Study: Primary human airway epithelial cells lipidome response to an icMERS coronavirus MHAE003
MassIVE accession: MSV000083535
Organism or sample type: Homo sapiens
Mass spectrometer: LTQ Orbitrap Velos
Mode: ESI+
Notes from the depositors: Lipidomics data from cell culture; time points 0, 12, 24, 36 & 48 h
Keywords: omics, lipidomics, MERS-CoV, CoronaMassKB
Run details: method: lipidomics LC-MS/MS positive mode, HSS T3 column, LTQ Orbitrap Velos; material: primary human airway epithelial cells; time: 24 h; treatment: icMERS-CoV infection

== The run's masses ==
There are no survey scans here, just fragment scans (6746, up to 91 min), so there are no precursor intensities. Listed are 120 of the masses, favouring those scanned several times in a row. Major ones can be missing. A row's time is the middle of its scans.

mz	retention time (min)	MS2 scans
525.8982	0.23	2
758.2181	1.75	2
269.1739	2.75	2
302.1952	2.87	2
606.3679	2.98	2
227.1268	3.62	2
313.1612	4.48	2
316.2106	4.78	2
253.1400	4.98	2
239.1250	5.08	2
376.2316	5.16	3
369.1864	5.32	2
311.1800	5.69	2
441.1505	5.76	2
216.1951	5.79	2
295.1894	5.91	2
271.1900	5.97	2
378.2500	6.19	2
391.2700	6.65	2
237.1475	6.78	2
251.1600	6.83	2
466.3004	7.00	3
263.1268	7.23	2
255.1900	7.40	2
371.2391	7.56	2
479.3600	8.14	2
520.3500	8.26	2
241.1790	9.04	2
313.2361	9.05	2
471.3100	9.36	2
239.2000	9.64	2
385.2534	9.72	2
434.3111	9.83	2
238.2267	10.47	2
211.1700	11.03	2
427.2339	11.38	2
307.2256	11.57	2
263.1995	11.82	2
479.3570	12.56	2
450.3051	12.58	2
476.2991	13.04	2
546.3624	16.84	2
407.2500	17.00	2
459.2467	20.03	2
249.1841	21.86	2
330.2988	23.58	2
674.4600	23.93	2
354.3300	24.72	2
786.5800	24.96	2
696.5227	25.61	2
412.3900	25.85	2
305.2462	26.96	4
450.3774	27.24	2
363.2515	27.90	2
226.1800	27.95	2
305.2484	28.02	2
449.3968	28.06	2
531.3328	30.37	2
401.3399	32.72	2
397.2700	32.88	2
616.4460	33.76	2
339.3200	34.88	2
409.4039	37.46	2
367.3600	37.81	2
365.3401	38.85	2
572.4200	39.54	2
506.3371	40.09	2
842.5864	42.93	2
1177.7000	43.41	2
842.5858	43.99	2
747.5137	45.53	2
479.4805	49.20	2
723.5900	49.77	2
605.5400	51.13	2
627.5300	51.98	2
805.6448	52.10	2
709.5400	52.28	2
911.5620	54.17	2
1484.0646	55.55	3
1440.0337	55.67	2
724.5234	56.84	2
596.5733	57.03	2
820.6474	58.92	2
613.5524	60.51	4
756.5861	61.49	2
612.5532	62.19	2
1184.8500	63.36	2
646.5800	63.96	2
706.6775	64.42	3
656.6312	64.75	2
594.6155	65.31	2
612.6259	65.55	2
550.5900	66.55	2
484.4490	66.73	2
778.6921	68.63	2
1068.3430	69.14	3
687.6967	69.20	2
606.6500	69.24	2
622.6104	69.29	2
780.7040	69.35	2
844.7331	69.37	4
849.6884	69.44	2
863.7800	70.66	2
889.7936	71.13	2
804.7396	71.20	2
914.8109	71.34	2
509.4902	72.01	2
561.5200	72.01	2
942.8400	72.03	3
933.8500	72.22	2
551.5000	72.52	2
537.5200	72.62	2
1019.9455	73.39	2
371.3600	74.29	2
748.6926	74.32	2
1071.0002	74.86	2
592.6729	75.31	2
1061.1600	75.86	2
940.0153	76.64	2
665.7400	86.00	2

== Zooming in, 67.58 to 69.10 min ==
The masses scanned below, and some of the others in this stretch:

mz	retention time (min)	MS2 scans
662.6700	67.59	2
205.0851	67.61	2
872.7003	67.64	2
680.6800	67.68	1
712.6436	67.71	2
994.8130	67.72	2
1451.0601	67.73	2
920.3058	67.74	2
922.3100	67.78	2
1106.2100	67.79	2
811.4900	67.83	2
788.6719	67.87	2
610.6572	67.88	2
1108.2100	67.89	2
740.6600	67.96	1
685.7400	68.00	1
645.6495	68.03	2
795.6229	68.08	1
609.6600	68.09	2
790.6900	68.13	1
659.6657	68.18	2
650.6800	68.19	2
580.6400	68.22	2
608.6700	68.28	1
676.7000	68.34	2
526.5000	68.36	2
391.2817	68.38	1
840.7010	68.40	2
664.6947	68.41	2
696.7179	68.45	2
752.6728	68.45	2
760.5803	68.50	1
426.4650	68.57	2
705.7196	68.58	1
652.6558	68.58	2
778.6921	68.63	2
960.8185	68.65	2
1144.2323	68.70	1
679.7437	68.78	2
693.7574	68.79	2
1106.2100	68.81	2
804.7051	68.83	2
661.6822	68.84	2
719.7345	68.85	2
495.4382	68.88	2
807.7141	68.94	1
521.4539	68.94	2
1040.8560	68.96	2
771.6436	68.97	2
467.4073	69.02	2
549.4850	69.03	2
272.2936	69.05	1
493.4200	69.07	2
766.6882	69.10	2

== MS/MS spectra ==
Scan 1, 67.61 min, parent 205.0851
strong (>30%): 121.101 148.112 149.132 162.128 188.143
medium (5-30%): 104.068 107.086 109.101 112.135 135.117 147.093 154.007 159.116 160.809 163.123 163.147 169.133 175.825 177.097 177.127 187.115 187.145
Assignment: Best ion formula, uncertain: C12H13O3+. This scan alone may not settle the call.

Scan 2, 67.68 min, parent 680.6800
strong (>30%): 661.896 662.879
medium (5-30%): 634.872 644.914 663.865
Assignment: Reads as inorganic or metal-containing ion.

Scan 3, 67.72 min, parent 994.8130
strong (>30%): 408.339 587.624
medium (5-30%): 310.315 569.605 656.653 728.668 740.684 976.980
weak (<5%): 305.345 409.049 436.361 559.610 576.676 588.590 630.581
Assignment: Best ion formula, uncertain: C59H113NO8P+. This scan alone may not settle the call.

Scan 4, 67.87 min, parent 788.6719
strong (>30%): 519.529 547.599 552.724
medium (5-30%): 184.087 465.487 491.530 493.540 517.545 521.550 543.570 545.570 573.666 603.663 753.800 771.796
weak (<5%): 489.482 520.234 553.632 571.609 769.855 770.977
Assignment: Best ion formula, uncertain: C49H90NO6+. Some main peaks are unassigned, so the spectrum may be mixed.

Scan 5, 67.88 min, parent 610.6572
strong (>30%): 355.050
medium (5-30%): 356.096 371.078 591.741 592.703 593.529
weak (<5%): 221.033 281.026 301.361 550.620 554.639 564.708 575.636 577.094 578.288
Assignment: Reads as siloxane background ion. This scan alone may not settle the call.

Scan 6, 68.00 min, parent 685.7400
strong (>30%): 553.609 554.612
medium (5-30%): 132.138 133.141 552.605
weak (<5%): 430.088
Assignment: Reads as inorganic or metal-containing ion. This scan alone may not settle the call.

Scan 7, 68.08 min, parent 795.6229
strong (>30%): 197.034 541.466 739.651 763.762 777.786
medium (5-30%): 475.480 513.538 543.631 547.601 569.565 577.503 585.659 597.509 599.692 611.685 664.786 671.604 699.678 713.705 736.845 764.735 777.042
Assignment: Best ion formula, uncertain: C47H88O7P+. Another ion of the same compound would help confirm this.

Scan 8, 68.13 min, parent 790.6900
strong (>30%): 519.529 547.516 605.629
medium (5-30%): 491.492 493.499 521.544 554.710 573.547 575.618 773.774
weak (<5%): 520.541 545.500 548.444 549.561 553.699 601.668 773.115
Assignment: Ion formula C49H92NO6+; adduct and structure open. This scan alone may not settle the call.

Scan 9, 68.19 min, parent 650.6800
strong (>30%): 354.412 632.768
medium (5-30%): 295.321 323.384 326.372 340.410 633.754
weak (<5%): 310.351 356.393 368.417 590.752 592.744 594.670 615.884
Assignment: Best ion formula, uncertain: C43H88NO2+. This scan alone may not settle the call. Some main peaks are unassigned, so the spectrum may be mixed.

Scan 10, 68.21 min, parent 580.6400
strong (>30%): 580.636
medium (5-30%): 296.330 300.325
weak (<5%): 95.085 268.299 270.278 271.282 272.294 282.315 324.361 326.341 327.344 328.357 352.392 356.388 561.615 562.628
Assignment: Ion C39H82NO+, likely [M+H]+ of C39H81NO; structure open. Class: Organonitrogen compounds.
Peak formulas, by exact mass: 268.299 = C18H38N+ | 270.278 = C17H36NO+ | 272.294 = C17H38NO+ | 282.315 = C19H40N+ | 296.330 = C20H42N+ | 300.325 = C19H42NO+ | 324.361 = C22H46N+ | 326.341 = C21H44NO+ | 328.357 = C21H46NO+ | 352.392 = C24H50N+ | 356.388 = C23H50NO+ | 562.628 = C39H80N+ loss of H2O | 580.636 = C39H82NO+ precursor

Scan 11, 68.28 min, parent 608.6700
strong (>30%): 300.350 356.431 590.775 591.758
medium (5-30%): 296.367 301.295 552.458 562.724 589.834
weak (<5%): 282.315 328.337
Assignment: Best ion formula, uncertain: C41H86NO+. This scan alone may not settle the call.

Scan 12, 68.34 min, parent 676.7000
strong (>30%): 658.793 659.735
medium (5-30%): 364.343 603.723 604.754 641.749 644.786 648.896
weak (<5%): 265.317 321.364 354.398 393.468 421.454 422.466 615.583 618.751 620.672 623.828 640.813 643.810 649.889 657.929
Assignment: Reads as inorganic or metal-containing ion.

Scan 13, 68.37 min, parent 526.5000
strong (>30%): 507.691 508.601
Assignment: Reads as inorganic or metal-containing ion. This scan alone may not settle the call.

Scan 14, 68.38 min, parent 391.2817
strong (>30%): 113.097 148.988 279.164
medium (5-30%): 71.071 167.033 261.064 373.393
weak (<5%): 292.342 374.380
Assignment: Best ion formula, uncertain: C24H39O4+. Some main peaks are unassigned, so the spectrum may be mixed.

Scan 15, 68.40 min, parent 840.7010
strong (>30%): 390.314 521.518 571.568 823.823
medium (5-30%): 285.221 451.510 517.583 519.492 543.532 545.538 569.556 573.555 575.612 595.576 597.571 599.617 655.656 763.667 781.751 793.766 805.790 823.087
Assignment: Best ion formula, uncertain: C53H94NO6+. This scan alone may not settle the call.
Peak formulas, by exact mass: 285.221 = C20H29O+ | 390.314 = C28H40N+ | 519.492 = C38H63+ | 543.532 = C34H71O4+ | 571.568 = C39H73NO+• | 575.612 = C40H79O+ | 595.576 = C42H75O+ | 655.656 = C42H87O4+ | 763.667 = C47H89NO6+•

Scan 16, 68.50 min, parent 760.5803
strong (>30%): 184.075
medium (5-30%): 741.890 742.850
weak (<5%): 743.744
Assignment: Ion C42H83NO8P+, likely [M+H]+ of C42H82NO8P; structure open. Class: Glycerophospholipids.
Peak formulas, by exact mass: 184.075 = C12H10NO+

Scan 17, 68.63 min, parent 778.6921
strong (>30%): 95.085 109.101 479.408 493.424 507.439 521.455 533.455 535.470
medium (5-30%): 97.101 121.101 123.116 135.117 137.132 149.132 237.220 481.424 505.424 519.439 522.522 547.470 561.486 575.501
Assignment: Level 3: TG 45:2 | C48H88O6 | [M+NH4]+. Sum composition; the individual chains are not resolved.
Peak formulas, by exact mass: 95.085 = C7H11+ | 97.101 = C7H13+ | 109.101 = C8H13+ | 121.101 = C9H13+ | 123.116 = C9H15+ | 135.117 = C10H15+ | 137.132 = C10H17+ | 149.132 = C11H17+ | 237.220 = C16H29O+ | 479.408 = C30H55O4+ | 481.424 = C30H57O4+ | 493.424 = C31H57O4+ | 505.424 = C32H57O4+ | 507.439 = C32H59O4+ | 519.439 = C33H59O4+ | 521.455 = C33H61O4+ | 522.522 = C34H68NO2+ | 533.455 = C34H61O4+ | 535.470 = C34H63O4+ | 547.470 = C35H63O4+ | 561.486 = C36H65O4+ | 575.501 = C37H67O4+

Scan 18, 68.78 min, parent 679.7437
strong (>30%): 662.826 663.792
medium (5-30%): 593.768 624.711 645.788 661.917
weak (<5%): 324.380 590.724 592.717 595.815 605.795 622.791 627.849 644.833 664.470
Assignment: Reads as inorganic or metal-containing ion.

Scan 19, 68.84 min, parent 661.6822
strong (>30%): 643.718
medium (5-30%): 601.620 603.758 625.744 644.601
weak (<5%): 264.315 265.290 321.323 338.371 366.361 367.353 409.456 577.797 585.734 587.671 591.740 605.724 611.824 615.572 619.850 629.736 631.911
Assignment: Reads as inorganic or metal-containing ion.

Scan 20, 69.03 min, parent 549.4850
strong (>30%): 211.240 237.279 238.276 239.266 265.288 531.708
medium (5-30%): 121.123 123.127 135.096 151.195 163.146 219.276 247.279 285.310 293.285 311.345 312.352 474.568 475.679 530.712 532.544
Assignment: Ion formula C35H65O4+; adduct and structure open. This scan alone may not settle the call.

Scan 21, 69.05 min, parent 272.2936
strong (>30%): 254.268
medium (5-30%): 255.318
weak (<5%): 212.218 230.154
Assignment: Best ion formula, uncertain: C17H38NO+. Some main peaks are unassigned, so the spectrum may be mixed.

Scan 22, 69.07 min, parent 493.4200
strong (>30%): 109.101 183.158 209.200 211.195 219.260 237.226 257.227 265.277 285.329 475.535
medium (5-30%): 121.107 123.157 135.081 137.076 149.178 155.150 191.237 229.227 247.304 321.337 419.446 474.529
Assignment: Small ions: 135.081 C9H11O+, 109.101 C8H13+. No confident formula. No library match.

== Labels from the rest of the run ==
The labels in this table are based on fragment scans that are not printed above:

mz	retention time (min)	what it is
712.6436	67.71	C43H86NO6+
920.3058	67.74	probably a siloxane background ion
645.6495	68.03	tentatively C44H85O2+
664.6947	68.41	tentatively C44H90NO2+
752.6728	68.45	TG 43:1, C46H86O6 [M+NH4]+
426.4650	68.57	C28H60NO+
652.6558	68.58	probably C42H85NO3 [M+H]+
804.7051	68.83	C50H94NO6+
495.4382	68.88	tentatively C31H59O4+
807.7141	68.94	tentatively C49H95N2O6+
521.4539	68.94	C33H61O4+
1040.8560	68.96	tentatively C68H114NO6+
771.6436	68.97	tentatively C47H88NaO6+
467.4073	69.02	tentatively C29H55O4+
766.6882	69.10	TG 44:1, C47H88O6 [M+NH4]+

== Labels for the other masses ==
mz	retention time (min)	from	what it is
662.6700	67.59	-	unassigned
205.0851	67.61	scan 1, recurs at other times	tentatively C12H13O3+ (perhaps background, or a peak's tail)
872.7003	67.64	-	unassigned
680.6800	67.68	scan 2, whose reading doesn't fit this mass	unassigned
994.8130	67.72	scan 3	tentatively C59H113NO8P+
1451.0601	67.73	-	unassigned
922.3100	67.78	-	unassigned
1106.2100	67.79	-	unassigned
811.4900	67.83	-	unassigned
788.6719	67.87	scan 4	tentatively C49H90NO6+ (the spectrum may be mixed)
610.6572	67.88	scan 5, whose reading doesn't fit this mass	unassigned
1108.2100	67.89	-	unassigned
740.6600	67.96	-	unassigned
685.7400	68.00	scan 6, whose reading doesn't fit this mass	unassigned
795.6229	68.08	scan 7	tentatively C47H88O7P+
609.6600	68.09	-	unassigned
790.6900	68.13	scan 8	probably C49H92NO6+
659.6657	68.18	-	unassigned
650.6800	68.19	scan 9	tentatively C43H88NO2+ (the spectrum may be mixed)
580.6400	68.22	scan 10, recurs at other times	probably C39H81NO [M+H]+ (perhaps background, or a peak's tail)
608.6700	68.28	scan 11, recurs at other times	tentatively C41H86NO+ (perhaps background, or a peak's tail)
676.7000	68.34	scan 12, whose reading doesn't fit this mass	unassigned
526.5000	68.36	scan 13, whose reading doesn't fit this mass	unassigned
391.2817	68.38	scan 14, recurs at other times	tentatively C24H39O4+ (the spectrum may be mixed) (perhaps background, or a peak's tail)
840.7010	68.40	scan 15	tentatively C53H94NO6+
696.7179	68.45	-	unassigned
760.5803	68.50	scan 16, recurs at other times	probably C42H82NO8P [M+H]+ (perhaps background, or a peak's tail)
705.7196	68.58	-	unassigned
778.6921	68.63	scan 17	TG 45:2, C48H88O6 [M+NH4]+
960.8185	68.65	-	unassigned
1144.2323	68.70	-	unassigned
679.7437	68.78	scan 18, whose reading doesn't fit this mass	unassigned
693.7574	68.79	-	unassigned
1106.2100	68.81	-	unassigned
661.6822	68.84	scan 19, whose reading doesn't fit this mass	unassigned
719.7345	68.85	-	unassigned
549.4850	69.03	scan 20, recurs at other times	probably C35H65O4+ (perhaps background, or a peak's tail)
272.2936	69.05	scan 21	tentatively C17H38NO+ (the spectrum may be mixed)
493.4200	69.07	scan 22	unassigned